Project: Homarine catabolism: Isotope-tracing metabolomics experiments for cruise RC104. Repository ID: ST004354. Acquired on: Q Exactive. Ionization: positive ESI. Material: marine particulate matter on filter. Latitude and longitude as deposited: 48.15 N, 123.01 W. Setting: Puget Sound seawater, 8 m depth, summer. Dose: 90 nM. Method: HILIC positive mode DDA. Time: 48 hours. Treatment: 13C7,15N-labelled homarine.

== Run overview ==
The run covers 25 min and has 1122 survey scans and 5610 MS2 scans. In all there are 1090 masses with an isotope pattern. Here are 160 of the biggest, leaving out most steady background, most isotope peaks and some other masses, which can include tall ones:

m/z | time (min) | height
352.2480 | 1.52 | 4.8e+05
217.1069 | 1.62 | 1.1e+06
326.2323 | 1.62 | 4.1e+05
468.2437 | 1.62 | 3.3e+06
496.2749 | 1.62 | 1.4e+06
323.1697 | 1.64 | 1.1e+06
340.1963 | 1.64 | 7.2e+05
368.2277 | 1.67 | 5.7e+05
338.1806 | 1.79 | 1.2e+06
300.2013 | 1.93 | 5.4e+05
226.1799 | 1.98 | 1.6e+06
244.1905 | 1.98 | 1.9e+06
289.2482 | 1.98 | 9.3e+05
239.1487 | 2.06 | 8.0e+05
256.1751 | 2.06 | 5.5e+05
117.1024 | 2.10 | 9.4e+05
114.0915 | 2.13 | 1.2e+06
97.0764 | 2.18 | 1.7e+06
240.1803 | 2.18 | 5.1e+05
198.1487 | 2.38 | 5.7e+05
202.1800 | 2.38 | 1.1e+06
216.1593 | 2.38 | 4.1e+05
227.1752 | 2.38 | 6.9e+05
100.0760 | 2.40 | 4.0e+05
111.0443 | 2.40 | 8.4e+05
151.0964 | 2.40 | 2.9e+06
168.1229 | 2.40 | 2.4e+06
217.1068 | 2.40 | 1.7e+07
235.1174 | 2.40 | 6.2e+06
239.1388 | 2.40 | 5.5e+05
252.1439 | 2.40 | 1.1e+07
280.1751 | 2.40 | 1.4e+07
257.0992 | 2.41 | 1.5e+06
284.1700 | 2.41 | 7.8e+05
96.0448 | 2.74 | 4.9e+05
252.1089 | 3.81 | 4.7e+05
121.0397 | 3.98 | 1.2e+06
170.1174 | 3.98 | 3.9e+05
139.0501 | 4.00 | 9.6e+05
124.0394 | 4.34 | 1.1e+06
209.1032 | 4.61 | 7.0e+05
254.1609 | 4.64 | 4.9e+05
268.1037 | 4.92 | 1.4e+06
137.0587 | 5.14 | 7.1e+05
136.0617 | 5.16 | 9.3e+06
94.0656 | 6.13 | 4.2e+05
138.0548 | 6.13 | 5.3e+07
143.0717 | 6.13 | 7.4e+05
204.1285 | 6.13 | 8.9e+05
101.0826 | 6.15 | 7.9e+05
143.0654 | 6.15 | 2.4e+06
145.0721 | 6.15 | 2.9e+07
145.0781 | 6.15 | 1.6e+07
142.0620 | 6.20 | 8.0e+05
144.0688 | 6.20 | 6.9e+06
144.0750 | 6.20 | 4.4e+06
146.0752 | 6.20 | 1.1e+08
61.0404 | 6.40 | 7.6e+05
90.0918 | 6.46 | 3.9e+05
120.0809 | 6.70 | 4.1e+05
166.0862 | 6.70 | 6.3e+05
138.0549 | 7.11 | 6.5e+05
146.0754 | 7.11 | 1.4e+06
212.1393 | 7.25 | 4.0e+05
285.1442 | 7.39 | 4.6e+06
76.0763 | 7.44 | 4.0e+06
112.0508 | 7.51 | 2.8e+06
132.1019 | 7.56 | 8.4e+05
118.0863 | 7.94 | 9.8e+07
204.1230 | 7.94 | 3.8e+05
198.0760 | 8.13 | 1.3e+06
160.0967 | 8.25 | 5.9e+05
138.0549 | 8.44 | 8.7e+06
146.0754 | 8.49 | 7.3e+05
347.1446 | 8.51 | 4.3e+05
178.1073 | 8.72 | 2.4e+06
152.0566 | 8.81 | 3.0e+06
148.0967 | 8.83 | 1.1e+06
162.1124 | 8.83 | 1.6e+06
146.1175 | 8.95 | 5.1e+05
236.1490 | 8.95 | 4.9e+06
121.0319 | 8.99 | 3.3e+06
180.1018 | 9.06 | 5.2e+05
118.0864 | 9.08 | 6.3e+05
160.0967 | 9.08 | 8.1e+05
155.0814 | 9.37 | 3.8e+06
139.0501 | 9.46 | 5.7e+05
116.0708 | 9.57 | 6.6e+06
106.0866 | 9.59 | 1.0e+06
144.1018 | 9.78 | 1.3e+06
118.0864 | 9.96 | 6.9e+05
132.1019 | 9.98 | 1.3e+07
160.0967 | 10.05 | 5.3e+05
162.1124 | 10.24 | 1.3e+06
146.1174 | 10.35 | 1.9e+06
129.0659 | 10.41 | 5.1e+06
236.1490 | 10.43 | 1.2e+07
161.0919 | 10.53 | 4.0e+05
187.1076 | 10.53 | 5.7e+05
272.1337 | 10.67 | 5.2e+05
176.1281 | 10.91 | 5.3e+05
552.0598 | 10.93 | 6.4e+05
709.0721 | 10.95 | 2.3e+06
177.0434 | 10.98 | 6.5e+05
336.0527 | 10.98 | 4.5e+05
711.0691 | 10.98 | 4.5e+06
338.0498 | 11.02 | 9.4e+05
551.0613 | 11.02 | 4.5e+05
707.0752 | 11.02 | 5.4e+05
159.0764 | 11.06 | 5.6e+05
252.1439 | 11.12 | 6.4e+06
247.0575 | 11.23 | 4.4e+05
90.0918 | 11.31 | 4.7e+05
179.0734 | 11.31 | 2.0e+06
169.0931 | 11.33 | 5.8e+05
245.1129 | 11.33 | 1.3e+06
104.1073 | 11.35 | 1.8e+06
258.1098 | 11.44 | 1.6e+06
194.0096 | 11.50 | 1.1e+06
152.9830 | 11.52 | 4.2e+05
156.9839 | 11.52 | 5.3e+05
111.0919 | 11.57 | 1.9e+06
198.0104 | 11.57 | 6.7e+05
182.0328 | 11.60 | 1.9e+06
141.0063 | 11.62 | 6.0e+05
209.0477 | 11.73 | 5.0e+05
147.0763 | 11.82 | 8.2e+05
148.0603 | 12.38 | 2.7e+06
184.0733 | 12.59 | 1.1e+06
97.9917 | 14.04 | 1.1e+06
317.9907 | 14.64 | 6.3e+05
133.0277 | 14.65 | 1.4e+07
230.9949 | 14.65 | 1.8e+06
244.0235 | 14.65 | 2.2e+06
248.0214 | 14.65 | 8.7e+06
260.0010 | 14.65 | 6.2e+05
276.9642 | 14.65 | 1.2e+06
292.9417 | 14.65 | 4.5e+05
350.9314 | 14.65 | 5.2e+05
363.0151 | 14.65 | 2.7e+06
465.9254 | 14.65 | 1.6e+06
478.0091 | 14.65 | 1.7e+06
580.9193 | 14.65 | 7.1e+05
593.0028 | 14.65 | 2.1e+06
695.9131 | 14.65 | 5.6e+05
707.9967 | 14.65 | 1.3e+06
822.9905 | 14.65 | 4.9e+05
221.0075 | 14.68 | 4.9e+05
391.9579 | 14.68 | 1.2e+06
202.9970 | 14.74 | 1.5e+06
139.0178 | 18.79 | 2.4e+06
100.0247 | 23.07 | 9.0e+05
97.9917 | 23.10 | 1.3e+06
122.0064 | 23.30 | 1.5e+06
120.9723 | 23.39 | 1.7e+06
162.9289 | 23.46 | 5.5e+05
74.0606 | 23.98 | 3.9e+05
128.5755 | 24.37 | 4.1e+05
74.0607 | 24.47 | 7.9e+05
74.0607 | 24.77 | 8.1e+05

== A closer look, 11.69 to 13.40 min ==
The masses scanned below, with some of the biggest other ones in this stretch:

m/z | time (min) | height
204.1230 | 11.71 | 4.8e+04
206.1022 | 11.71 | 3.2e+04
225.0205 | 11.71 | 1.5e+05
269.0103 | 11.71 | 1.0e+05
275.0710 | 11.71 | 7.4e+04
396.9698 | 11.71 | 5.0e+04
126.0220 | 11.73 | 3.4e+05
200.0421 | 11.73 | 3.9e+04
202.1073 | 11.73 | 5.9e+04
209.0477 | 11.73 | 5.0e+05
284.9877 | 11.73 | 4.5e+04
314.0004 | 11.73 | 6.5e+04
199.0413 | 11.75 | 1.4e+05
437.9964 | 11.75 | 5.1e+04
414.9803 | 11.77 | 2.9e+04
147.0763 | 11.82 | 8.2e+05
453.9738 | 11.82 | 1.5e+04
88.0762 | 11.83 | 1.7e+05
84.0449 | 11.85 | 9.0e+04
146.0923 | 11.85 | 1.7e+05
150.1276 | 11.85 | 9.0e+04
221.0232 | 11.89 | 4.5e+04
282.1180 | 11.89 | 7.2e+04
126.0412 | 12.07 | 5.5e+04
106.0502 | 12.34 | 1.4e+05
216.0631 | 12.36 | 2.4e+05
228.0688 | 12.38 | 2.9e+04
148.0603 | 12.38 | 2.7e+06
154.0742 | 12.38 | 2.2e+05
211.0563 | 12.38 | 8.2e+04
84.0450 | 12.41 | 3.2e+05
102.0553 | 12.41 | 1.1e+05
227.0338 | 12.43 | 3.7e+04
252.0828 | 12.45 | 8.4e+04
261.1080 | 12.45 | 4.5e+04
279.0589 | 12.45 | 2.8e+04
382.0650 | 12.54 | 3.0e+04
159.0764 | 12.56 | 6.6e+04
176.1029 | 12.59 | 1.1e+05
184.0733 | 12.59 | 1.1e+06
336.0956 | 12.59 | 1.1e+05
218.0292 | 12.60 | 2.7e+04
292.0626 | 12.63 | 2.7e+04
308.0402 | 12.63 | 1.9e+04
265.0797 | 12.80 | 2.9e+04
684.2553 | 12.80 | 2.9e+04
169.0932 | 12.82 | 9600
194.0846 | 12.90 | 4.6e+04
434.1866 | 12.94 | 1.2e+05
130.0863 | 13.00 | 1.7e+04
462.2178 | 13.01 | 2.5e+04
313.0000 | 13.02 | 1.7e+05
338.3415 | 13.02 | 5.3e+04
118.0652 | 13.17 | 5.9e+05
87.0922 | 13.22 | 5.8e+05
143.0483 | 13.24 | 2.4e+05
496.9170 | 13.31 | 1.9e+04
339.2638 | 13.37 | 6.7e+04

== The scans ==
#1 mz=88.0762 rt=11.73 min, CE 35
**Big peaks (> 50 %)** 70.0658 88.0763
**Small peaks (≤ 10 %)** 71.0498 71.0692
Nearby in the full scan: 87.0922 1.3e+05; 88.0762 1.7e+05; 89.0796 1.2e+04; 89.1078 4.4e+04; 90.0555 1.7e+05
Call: Neutral losses: H2O to 70.0658. Low-mass fragments fit 71.0498 C4H7O+. No confident formula. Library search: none.

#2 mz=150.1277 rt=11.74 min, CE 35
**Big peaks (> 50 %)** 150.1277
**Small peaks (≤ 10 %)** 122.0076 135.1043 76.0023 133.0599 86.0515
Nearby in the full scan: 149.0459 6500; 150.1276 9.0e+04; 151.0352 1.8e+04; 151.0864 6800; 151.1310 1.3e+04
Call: The ion is C10H16N+.

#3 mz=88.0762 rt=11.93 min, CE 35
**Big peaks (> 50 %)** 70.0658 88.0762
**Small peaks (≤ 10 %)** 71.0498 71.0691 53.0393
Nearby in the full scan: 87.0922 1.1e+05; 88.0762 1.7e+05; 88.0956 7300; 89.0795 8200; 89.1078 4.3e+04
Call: Neutral losses: H2O to 70.0658. Low-mass fragments fit 71.0498 C4H7O+. No confident formula. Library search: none.

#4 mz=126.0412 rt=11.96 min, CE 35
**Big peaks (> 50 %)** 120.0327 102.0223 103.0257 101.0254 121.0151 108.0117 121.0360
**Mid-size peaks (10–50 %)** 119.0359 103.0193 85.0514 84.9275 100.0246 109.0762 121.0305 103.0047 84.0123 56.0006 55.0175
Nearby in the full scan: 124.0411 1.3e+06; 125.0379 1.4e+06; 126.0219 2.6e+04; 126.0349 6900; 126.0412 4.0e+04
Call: No confident formula. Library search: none. The spectrum may be mixed.

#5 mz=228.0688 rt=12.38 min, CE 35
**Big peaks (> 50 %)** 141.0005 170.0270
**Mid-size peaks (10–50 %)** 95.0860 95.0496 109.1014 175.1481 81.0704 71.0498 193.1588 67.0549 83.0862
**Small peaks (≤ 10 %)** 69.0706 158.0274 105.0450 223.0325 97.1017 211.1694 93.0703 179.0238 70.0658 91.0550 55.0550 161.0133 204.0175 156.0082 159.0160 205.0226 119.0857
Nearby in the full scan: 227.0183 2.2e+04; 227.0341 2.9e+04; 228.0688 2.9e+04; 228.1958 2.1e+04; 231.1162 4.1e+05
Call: Best ion formula, uncertain: C10H14NO3S+. The call may need more than this one scan. Estimated probability 0.84.
Ranked candidates for C10H13NO3S [M+H]+:
  N-(3-oxobutyl)benzenesulfonamide, CC(=O)CCNS(=O)(=O)c1ccccc1: 0.17
  something else: 0.83
Peak assignments:
  170.0270 = C7H8NO2S+ (C3H6O lost)
  158.0274 = C6H8NO2S+ (C4H6O lost)
  141.0005 = C6H5O2S+ (C4H9NO lost)
  119.0857 = C9H11+ (CH3NO3S lost)
  109.1014 = C8H13+ (C2HNO3S lost)
  97.1017 = C7H13+ (C3HNO3S lost)
  95.0860 = C7H11+ (C3H3NO3S lost)
  95.0496 = C6H7O+ (C4H7NO2S lost)
  93.0703 = C7H9+ (C3H5NO3S lost)
  91.0550 = C7H7+ (C3H7NO3S lost)
  83.0862 = C6H11+ (C4H3NO3S lost)
  81.0704 = C6H9+ (C4H5NO3S lost)
  71.0498 = C4H7O+ (C6H7NO2S lost)
  70.0658 = C4H8N+ (C6H6O3S lost)
  69.0706 = C5H9+ (C5H5NO3S lost)
  67.0549 = C5H7+ (C5H7NO3S lost)
  55.0550 = C4H7+ (C6H7NO3S lost)

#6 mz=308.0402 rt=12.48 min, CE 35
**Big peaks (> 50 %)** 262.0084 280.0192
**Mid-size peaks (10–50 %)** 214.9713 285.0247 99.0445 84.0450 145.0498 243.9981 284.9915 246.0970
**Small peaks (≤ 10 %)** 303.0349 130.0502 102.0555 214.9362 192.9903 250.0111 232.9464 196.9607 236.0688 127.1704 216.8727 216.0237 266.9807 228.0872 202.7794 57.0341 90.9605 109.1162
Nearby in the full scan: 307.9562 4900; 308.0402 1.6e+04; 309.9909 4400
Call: Low-mass fragments fit 102.0555 C4H8NO2+, 99.0445 C5H7O2+, 84.0450 C4H6NO+. Possible markers: 84.0450 (glutamate or glutamine fragment). No confident formula. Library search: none.

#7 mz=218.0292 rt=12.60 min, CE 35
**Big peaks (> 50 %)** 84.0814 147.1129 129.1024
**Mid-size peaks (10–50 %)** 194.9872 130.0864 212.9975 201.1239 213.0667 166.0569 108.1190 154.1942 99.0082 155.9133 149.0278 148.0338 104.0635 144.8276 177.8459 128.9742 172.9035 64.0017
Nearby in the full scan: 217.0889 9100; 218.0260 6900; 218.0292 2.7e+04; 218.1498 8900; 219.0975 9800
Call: Low-mass fragments fit 99.0082 C4H3O3+. No confident formula. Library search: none.

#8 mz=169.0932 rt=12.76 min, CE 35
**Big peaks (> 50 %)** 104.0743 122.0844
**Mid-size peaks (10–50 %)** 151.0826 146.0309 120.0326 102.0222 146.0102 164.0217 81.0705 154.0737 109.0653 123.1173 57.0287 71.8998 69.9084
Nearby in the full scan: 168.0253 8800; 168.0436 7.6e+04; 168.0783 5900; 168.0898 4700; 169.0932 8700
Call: Neutral losses: H2O to 151.0826. Low-mass fragments fit 123.1173 C9H15+. No confident formula. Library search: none.

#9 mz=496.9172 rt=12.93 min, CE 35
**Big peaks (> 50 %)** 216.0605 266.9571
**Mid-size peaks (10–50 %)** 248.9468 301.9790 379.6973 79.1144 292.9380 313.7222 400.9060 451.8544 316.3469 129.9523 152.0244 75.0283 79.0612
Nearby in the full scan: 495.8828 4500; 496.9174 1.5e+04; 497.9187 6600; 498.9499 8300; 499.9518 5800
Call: Likely inorganic or metal-containing ion. A better scan would help confirm this. Estimated probability 0.78.

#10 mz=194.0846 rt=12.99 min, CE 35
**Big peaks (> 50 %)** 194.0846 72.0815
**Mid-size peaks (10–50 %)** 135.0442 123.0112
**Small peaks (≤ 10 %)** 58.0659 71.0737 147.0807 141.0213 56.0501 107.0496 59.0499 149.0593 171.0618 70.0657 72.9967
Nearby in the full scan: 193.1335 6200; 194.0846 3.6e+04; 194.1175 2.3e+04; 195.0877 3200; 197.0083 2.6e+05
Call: Best ion formula, uncertain: C7H16NO3S+. Estimated probability 0.77.
Peak assignments:
  194.0846 = precursor
  123.0112 = C3H7O3S+ (C4H9N lost)
  72.0815 = C4H10N+ (C3H6O3S lost)
  58.0659 = C3H8N+ (C4H8O3S lost)
  56.0501 = C3H6N+ (C4H10O3S lost)

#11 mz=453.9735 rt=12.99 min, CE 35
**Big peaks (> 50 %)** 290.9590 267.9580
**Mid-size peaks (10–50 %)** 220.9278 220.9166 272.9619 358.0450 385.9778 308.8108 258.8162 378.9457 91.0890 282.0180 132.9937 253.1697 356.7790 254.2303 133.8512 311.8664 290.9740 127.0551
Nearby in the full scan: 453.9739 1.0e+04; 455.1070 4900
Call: Likely inorganic or metal-containing ion. Estimated probability 0.65.

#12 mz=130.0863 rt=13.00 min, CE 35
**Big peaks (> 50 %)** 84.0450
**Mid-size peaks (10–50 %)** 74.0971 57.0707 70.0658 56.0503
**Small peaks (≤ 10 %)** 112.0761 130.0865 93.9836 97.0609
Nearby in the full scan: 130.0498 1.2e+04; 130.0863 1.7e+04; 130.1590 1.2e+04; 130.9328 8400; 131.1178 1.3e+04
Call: Ion C6H12NO2+, likely [M+H]+ of C6H11NO2; structure open. Estimated probability 0.84. The spectrum may be mixed.
Peak assignments:
  130.0865 = precursor
  112.0761 = C6H10NO+ (H2O lost)
  84.0450 = C4H6NO+ (C2H6O lost)
  74.0971 = C4H12N+ (C2O2 lost)
  70.0658 = C4H8N+ (C2H4O2 lost)
  57.0707 = C4H9+ (C2H3NO2 lost)
  56.0503 = C3H6N+ (C3H6O2 lost)

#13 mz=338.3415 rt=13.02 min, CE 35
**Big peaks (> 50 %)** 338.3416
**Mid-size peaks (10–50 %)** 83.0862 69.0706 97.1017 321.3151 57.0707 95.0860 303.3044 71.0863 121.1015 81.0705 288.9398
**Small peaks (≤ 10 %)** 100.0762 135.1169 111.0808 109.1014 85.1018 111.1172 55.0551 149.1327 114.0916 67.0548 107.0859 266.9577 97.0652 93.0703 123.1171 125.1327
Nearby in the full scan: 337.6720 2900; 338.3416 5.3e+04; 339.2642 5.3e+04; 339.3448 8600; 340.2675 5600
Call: Ion C22H44NO+, likely [M+H]+ of C22H43NO; structure open. Estimated probability 0.93.
Peak assignments:
  338.3416 = precursor
  321.3151 = C22H41O+ (NH3 lost)
  149.1327 = C11H17+
  135.1169 = C10H15+
  125.1327 = C9H17+
  123.1171 = C9H15+
  121.1015 = C9H13+
  114.0916 = C6H12NO+
  111.1172 = C8H15+
  111.0808 = C7H11O+
  109.1014 = C8H13+
  107.0859 = C8H11+
  100.0762 = C5H10NO+
  97.1017 = C7H13+
  97.0652 = C6H9O+
  95.0860 = C7H11+
  93.0703 = C7H9+
  85.1018 = C6H13+
  83.0862 = C6H11+
  81.0705 = C6H9+
  71.0863 = C5H11+
  69.0706 = C5H9+
  67.0548 = C5H7+
  57.0707 = C4H9+
  55.0551 = C4H7+

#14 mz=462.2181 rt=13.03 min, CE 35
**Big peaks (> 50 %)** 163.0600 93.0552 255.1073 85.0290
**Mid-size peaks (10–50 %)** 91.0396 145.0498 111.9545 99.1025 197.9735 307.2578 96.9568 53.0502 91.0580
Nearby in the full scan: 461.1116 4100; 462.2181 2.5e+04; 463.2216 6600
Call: Ion C17H36NO13+, likely [M+NH4]+ of C17H32O13; structure open. Estimated probability 0.77.
Peak assignments:
  255.1073 = C9H19O8+
  163.0600 = C6H11O5+
  145.0498 = C6H9O4+
  93.0552 = C3H9O3+
  91.0396 = C3H7O3+
  85.0290 = C4H5O2+

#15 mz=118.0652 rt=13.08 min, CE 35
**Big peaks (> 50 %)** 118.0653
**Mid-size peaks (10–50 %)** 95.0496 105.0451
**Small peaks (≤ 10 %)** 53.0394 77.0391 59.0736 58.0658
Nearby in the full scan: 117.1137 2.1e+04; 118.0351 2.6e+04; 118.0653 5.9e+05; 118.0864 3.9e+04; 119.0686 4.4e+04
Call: Best ion formula, uncertain: C8H8N+.

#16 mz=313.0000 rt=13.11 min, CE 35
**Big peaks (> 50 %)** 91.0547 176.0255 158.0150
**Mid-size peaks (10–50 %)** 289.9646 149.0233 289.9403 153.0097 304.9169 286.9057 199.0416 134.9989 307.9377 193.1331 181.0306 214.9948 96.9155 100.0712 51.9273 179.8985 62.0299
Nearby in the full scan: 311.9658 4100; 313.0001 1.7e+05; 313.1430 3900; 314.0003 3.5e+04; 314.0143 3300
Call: Low-mass fragments fit 149.0233 C8H5O3+, 91.0547 C7H7+. Possible markers: 149.0233 (phthalate), 91.0547 (benzyl or tropylium). No confident formula. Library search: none.

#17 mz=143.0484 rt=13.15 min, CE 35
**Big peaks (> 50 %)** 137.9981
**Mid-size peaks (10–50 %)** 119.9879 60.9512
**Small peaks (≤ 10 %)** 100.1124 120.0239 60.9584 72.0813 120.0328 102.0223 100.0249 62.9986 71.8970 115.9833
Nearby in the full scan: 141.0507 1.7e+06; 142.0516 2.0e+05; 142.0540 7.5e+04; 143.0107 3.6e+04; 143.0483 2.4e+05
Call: No confident formula. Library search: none.

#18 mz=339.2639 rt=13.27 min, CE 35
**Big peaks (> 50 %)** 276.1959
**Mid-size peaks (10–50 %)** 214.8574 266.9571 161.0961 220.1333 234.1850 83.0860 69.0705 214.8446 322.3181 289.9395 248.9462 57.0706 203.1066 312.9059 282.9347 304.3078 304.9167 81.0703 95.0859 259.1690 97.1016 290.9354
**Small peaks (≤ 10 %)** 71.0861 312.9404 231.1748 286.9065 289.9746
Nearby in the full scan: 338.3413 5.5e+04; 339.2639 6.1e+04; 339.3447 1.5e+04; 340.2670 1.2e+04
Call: Low-mass fragments fit 97.1016 C7H13+, 95.0859 C7H11+, 83.0860 C6H11+, 81.0703 C6H9+, 71.0861 C5H11+, 69.0705 C5H9+. No confident formula. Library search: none.

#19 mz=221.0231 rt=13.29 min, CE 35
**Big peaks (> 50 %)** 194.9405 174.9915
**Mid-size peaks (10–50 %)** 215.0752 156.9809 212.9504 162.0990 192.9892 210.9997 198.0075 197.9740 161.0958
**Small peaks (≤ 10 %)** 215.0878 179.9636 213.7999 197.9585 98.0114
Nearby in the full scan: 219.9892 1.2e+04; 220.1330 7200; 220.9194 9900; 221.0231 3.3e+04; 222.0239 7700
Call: Likely inorganic or metal-containing ion. Estimated probability 0.80.

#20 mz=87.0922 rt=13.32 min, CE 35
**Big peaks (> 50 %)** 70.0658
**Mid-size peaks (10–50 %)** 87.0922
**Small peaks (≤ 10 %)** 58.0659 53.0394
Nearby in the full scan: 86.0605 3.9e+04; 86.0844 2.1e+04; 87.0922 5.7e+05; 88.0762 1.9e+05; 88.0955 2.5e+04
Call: Ion C4H11N2+, likely [M+H]+ of C4H10N2; structure open. Estimated probability 0.85.
Ranked candidates for C4H10N2 [M+H]+:
  2-methylprop-1-ene-1,1-diamine, CC(C)=C(N)N: 0.11
  1-imino-2-methylpropan-2-amine, CC(C)(N)C=N: 0.04
  but-3-ene-1,1-diamine, C=CCC(N)N: 0.04
  2-(methylideneamino)propan-2-amine, C=NC(C)(C)N: 0.04
  pyrrolidin-3-amine, NC1CCNC1: 0.03
  something else: 0.74
Peak assignments:
  87.0922 = precursor
  70.0658 = C4H8N+ (NH3 lost)

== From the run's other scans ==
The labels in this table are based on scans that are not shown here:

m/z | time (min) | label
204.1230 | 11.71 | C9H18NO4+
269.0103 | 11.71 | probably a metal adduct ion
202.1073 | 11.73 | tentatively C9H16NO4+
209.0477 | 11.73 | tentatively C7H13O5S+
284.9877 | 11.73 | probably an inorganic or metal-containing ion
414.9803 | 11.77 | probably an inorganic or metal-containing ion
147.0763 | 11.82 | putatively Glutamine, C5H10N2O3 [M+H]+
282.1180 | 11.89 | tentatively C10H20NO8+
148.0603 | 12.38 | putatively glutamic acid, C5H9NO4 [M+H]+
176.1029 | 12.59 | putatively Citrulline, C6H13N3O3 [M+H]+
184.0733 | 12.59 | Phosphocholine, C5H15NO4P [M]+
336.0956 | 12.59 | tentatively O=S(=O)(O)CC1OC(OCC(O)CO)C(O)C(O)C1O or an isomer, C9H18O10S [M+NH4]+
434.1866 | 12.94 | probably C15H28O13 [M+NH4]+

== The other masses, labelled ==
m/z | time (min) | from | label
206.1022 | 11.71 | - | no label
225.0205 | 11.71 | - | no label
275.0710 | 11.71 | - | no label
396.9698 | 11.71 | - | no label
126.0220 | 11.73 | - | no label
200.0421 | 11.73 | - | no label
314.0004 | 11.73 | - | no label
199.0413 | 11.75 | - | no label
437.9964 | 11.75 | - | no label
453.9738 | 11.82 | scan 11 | probably an inorganic or metal-containing ion
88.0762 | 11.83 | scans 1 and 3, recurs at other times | no label (perhaps background, or a peak's tail)
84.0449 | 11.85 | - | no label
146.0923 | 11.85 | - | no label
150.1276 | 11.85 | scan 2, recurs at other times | probably C10H16N+ (perhaps background, or a peak's tail)
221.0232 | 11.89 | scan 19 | probably an inorganic or metal-containing ion
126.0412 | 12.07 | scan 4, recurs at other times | no label (perhaps background, or a peak's tail)
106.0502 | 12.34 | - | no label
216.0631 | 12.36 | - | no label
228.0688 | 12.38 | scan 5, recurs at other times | tentatively C10H14NO3S+ (perhaps background, or a peak's tail)
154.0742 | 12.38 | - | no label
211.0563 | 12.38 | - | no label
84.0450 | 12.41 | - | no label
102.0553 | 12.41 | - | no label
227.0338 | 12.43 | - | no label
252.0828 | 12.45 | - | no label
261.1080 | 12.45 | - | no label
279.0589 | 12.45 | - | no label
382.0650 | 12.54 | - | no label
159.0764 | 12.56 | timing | probably [M+H-NH3]+ of the molecule that gives 176.1029 (putatively Citrulline)
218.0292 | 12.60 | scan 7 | no label
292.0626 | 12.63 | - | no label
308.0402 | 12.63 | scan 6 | no label
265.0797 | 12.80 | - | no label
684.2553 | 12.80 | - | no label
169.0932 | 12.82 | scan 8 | no label
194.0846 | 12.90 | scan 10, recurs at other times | tentatively C7H16NO3S+ (perhaps background, or a peak's tail)
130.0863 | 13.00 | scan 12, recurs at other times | probably C6H11NO2 [M+H]+ (the spectrum may be mixed) (perhaps background, or a peak's tail)
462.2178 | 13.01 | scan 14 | probably C17H32O13 [M+NH4]+
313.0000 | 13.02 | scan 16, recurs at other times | no label (perhaps background, or a peak's tail)
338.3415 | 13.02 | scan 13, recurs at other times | probably C22H43NO [M+H]+ (perhaps background, or a peak's tail)
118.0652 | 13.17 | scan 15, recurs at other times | tentatively C8H8N+ (perhaps background, or a peak's tail)
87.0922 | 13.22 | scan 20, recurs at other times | probably C4H10N2 [M+H]+ (perhaps background, or a peak's tail)
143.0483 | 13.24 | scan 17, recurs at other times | no label (perhaps background, or a peak's tail)
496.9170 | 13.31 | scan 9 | probably an inorganic or metal-containing ion
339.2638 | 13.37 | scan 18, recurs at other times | no label (perhaps background, or a peak's tail)

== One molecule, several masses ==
- At 12.59 min, 2 masses probably come from one molecule, putatively Citrulline (C6H13N3O3): 176.1029 [M+H]+ and 159.0764 [M+H-NH3]+.